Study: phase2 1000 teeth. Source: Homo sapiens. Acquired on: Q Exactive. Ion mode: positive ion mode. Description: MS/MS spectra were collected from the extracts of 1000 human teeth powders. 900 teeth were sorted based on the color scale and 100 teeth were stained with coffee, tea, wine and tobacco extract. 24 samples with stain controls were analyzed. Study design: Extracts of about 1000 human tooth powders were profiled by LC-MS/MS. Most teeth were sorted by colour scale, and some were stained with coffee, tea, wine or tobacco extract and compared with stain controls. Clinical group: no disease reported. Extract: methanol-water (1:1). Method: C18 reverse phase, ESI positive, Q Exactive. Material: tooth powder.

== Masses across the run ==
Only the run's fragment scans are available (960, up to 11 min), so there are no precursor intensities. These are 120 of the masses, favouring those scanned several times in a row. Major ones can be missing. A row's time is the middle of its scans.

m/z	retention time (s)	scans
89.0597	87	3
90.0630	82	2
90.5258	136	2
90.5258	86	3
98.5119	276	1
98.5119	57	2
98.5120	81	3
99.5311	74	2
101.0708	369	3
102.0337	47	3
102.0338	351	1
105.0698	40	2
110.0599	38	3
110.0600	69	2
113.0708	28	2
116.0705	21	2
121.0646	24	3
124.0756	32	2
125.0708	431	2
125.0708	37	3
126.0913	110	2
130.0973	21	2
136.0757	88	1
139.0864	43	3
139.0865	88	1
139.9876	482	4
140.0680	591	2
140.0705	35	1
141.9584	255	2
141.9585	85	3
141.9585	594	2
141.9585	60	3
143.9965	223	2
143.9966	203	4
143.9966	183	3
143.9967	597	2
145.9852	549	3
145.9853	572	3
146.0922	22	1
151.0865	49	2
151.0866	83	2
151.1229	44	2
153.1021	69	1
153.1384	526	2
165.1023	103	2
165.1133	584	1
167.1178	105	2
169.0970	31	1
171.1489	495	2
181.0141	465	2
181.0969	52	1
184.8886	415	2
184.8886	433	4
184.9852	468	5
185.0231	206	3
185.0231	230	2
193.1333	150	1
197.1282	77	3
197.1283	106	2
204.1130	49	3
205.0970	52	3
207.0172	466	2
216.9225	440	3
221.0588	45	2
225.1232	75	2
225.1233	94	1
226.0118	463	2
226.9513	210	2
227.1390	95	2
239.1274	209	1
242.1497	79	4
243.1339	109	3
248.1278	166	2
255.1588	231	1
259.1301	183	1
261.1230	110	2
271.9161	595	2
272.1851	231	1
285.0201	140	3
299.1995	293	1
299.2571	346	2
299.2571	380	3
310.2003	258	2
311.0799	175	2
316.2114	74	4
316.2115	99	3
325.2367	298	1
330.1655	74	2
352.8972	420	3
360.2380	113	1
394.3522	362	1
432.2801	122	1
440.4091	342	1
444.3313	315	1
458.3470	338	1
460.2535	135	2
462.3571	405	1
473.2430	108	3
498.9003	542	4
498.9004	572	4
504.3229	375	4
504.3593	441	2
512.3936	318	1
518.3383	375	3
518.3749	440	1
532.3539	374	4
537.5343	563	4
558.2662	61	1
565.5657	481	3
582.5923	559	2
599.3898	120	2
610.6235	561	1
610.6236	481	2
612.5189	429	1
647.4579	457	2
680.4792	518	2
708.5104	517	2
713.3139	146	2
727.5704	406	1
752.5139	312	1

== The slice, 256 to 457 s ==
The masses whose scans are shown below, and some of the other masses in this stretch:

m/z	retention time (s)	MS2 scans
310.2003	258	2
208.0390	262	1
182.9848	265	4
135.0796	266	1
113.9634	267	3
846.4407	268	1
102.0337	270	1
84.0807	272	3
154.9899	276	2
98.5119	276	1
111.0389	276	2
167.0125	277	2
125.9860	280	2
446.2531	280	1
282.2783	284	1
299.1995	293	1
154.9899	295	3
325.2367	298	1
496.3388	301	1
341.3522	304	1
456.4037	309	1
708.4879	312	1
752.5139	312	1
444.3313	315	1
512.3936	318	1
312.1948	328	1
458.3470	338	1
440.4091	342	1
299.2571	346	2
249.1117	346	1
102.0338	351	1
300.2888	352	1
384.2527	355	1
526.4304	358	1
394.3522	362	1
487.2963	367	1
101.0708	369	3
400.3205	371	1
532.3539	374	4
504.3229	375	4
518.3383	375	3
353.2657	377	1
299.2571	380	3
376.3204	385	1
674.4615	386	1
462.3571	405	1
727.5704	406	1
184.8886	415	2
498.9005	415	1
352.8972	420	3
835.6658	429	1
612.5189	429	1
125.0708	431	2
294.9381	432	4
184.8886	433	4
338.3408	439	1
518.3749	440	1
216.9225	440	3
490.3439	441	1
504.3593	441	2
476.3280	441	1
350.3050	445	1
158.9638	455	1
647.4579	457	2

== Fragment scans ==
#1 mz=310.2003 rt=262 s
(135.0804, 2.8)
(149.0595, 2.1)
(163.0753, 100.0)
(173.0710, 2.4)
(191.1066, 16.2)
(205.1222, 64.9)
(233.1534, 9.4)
Tentative formulas, best first: C17H28NO4+, score 0.78. If right, neutral C17H27NO4, [M+H]+. If C17H28NO4+: fragment formulas: 233.1534 C15H21O2+, 205.1222 C13H17O2+, 191.1066 C12H15O2+, 163.0753 C10H11O2+. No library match.

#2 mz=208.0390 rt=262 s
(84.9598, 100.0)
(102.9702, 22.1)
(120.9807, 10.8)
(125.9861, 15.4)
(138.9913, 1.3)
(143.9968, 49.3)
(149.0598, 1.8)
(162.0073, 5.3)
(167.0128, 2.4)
Reads as calcium adduct ion (CaC7H10N3O2+).

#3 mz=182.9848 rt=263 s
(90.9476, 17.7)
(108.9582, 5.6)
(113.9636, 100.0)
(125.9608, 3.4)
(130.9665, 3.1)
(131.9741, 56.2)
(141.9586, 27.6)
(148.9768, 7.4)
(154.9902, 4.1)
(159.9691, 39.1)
Reads as iron adduct ion (FeC5H7N2O2+).

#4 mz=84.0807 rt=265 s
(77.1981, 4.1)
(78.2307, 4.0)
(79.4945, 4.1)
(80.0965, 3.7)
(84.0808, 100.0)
Tentative composition C5H10N+. This scan alone may not settle the call.

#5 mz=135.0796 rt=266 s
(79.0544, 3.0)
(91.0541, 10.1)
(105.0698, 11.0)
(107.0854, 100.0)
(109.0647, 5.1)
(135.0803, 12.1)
Likely formula C9H10O ([M+H]+, ion C9H11O+). Class: Benzene and substituted derivatives.
Peak assignments:
  91.0541 = C7H7+ (loss of C2H4O)
  105.0698 = C8H9+ (loss of CH2O)
  107.0854 = C8H11+ (loss of CO)
  109.0647 = C7H9O+ (loss of C2H2)
  135.0803 = C9H11O+ precursor
Possible structures for C9H10O [M+H]+ (probability):
  3,4-Dimethylbenzaldehyde, Cc1ccc(C=O)cc1C (0.15)
  2,4-Dimethylbenzaldehyde, Cc1ccc(C=O)c(C)c1 (0.07)
  3,5-Dimethylbenzaldehyde, Cc1cc(C)cc(C=O)c1 (0.04)
  something else (0.74)

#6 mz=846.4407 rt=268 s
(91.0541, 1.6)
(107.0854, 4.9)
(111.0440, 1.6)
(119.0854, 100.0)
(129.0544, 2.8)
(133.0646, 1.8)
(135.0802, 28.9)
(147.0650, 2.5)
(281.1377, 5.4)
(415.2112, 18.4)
[2M+NH4]+ of C24H30O6; a weak lead is Dimethyldibenzylidene sorbitol, Cc1ccc(C2OC3COC(c4ccc(C)c(C)c4)OC3C(C(O)CO)O2)cc1C or something close to it. Another ion of the same compound would help confirm this.
Peak assignments:
  107.0854 = C8H11+
  119.0854 = C9H11+
  135.0802 = C9H11O+
  281.1377 = C15H21O5+
  415.2112 = C24H31O6+

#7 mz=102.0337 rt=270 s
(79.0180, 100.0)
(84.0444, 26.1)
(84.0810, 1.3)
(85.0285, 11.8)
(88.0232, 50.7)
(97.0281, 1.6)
No formula scored well. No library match.

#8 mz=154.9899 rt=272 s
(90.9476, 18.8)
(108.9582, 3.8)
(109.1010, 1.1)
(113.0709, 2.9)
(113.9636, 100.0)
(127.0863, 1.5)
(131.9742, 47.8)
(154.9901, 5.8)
Reads as inorganic or metal-containing ion.

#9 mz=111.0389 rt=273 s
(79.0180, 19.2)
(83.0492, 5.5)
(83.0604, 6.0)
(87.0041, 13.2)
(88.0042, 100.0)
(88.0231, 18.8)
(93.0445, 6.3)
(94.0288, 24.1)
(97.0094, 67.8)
No formula scored well. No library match.

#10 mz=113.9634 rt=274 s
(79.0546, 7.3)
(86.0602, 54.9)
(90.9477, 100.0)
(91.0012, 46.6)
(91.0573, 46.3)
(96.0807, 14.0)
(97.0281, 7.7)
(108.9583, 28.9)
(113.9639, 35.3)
No formula scored well. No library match.

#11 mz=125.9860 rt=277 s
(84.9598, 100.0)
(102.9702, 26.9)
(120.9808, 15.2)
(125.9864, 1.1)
Reads as calcium adduct ion (CaC3H4NO2+).

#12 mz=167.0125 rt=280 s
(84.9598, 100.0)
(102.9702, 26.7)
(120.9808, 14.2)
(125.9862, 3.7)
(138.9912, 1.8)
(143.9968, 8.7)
Reads as inorganic or metal-containing ion.

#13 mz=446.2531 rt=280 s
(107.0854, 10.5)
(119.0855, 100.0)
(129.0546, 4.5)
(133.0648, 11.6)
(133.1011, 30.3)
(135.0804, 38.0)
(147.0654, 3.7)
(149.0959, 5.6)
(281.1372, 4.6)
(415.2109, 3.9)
Likely formula C25H32O6 ([M+NH4]+, ion C25H36NO6+).
Peak assignments:
  107.0854 = C8H11+
  119.0855 = C9H11+
  129.0546 = C6H9O3+
  133.0648 = C9H9O+
  133.1011 = C10H13+
  135.0804 = C9H11O+
  149.0959 = C10H13O+
  281.1372 = C15H21O5+ (loss of C10H15NO)
Possible structures for C25H32O6 [M+NH4]+ (probability):
  Cc1ccc(C2OC(C(O)CO)C3OC(c4ccc(C)c(C)c4)OC(C)C3O2)cc1C (0.13)
  Cc1ccc(C2OC3COC(c4ccc(C(C)C)cc4)OC3C(C(O)CO)O2)cc1C (0.09)
  Cc1ccc(C2OCC3OC(c4ccc(C(C)C)cc4)OC(C(O)CO)C3O2)cc1C (0.05)
  something else (0.73)

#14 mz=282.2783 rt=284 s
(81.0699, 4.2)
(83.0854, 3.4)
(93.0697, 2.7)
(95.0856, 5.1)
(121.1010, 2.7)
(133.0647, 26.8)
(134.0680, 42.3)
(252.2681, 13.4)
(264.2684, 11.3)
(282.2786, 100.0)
Tentative composition C18H36NO+.

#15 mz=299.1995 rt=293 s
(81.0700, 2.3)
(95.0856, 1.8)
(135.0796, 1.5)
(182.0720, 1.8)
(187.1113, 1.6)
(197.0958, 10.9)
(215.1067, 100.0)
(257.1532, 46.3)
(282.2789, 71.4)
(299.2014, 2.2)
Tentative composition C20H27O2+.
Peak assignments:
  197.0958 = C14H13O+ (loss of C6H14O)
  215.1067 = C14H15O2+ (loss of C6H12)
  257.1532 = C17H21O2+ (loss of C3H6)
  299.2014 = C20H27O2+ precursor

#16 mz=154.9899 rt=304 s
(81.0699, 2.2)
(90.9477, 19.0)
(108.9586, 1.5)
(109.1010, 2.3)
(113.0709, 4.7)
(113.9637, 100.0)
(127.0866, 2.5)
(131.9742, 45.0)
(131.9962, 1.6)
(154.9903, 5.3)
Reads as inorganic or metal-containing ion.

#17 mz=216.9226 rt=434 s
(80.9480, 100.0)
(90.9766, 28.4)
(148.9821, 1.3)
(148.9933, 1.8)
Reads as salt cluster ion (C2H2O4ClNa4+).

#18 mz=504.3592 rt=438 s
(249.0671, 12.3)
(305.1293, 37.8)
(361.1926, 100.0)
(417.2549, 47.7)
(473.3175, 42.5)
Losses from the precursor: CH5N to 473.3175. Tentative formulas, best first: C30H51NO3P+, score 0.13. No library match.

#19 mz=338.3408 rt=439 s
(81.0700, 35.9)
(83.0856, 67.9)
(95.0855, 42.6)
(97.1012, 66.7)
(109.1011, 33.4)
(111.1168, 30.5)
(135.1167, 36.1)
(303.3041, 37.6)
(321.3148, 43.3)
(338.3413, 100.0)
Likely formula C22H43NO ([M+H]+, ion C22H44NO+). Class: Fatty Acyls.
Peak assignments:
  81.0700 = C6H9+
  83.0856 = C6H11+
  95.0855 = C7H11+
  97.1012 = C7H13+
  109.1011 = C8H13+
  111.1168 = C8H15+
  135.1167 = C10H15+
  303.3041 = C22H39+ (loss of H2O + NH3)
  321.3148 = C22H41O+ (loss of NH3)
  338.3413 = C22H44NO+ precursor

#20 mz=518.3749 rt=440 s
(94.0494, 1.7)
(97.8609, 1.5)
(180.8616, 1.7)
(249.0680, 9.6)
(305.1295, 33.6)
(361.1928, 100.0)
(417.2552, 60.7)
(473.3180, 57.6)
Losses from the precursor: C2H7N to 473.3180. Tentative formulas, best first: C31H53NO3P+, score 0.14. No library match.

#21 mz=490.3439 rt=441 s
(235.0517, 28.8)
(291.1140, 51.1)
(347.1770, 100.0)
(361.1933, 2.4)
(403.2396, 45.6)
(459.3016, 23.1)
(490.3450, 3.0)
Tentative composition C29H49NO3P+. Class: Benzene and substituted derivatives. This scan alone may not settle the call.
Peak assignments:
  235.0517 = C12H12O3P+
  291.1140 = C16H20O3P+ (loss of C13H29N)
  347.1770 = C20H28O3P+ (loss of C9H21N)
  403.2396 = C24H36O3P+ (loss of C5H13N)
  459.3016 = C28H44O3P+ (loss of CH5N)
  490.3450 = C29H49NO3P+ precursor
Possible structures for C29H45O3P [M+NH4]+ (probability):
  bis(2,4-ditert-butylphenyl) methyl phosphite, COP(Oc1ccc(C(C)(C)C)cc1C(C)(C)C)Oc1ccc(C(C)(C)C)cc1C(C)(C)C (0.29)
  CC(C)(C)c1ccc(OP(C)(=O)Oc2ccc(C(C)(C)C)cc2C(C)(C)C)c(C(C)(C)C)c1 (0.08)
  something else (0.63)

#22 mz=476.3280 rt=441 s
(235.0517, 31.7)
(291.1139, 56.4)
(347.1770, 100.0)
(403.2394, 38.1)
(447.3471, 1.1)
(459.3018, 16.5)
[M+NH4]+ of C28H43O3P; best candidate, uncertain: bis(2,4-ditert-butylphenyl) hydrogen phosphite, CC(C)(C)c1ccc(OP(O)Oc2ccc(C(C)(C)C)cc2C(C)(C)C)c(C(C)(C)C)c1.
Peak assignments:
  235.0517 = C12H12O3P+
  291.1139 = C16H20O3P+ (loss of C12H27N)
  347.1770 = C20H28O3P+ (loss of C8H19N)
  403.2394 = C24H36O3P+ (loss of C4H11N)
  459.3018 = C28H44O3P+ (loss of NH3)
Possible structures for C28H43O3P [M+NH4]+ (probability):
  bis(2,4-ditert-butylphenyl) hydrogen phosphite, CC(C)(C)c1ccc(OP(O)Oc2ccc(C(C)(C)C)cc2C(C)(C)C)c(C(C)(C)C)c1 (0.57)
  something else (0.43)

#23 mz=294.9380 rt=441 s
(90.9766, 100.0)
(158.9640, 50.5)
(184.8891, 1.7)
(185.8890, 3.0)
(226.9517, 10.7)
Reads as salt cluster ion.

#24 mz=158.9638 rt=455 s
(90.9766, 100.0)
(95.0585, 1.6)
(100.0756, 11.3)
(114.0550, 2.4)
Reads as salt cluster ion. This scan alone may not settle the call.

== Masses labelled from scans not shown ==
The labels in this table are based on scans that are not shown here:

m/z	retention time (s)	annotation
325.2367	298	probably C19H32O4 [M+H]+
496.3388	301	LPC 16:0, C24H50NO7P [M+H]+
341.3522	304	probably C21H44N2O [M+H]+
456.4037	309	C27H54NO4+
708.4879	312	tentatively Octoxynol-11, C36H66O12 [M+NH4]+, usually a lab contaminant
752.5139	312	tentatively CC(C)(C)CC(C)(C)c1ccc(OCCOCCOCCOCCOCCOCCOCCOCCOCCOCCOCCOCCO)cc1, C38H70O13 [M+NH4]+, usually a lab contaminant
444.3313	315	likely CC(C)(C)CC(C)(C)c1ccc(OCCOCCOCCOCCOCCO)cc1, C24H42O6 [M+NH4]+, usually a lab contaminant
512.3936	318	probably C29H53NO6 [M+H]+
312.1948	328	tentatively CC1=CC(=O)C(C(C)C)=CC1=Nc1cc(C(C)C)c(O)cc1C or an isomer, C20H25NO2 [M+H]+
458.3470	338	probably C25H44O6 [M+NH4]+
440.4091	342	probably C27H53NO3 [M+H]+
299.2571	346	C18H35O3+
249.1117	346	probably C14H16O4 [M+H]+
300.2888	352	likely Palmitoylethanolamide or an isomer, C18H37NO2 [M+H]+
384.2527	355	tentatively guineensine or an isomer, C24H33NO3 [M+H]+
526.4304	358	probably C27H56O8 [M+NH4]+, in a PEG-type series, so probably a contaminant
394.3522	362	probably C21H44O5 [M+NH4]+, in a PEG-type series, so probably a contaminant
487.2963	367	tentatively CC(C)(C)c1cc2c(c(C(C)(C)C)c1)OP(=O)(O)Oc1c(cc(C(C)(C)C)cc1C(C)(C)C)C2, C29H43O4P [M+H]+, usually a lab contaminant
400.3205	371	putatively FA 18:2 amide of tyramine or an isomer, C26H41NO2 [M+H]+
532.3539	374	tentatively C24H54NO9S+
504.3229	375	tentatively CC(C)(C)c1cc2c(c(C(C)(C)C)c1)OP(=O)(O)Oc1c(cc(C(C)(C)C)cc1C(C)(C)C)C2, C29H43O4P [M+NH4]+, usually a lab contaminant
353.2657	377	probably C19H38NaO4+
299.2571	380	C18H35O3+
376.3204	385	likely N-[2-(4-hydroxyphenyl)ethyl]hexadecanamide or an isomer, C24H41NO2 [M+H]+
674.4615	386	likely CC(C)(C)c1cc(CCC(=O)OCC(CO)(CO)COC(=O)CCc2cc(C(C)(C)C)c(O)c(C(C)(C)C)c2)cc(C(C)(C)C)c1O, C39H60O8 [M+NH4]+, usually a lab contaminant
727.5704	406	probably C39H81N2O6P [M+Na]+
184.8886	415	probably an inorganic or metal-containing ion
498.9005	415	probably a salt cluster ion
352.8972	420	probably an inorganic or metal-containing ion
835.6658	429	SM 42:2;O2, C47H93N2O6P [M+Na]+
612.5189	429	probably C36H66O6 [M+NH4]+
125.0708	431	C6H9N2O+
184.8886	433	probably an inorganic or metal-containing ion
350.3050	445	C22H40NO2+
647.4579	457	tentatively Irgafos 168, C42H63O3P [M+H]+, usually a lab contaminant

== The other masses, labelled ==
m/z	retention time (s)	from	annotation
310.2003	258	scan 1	unknown
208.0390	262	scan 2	probably a calcium adduct ion
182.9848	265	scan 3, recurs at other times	probably an iron adduct ion (perhaps background, or a peak's tail)
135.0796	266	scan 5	probably C9H10O [M+H]+
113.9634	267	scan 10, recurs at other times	unknown (perhaps background, or a peak's tail)
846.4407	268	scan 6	tentatively Dimethyldibenzylidene sorbitol or an isomer, C24H30O6 [2M+NH4]+
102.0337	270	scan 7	unknown
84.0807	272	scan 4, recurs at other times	tentatively C5H10N+ (perhaps background, or a peak's tail)
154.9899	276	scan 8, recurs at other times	probably an inorganic or metal-containing ion (perhaps background, or a peak's tail)
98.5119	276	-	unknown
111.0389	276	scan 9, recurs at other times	unknown (perhaps background, or a peak's tail)
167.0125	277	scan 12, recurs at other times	probably an inorganic or metal-containing ion (perhaps background, or a peak's tail)
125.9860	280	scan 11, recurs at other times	probably a calcium adduct ion (perhaps background, or a peak's tail)
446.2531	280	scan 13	probably C25H32O6 [M+NH4]+
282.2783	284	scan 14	tentatively C18H36NO+
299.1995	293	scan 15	tentatively C20H27O2+
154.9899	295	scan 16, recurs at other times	probably an inorganic or metal-containing ion (perhaps background, or a peak's tail)
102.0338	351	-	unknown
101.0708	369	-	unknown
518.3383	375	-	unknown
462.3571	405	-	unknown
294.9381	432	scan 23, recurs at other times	probably a salt cluster ion (perhaps background, or a peak's tail)
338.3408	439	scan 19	probably C22H43NO [M+H]+
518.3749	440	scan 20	unknown
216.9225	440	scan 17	probably a salt cluster ion
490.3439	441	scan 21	tentatively C29H49NO3P+
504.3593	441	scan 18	unknown
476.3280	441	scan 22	tentatively bis(2,4-ditert-butylphenyl) hydrogen phosphite, C28H43O3P [M+NH4]+, usually a lab contaminant
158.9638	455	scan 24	probably a salt cluster ion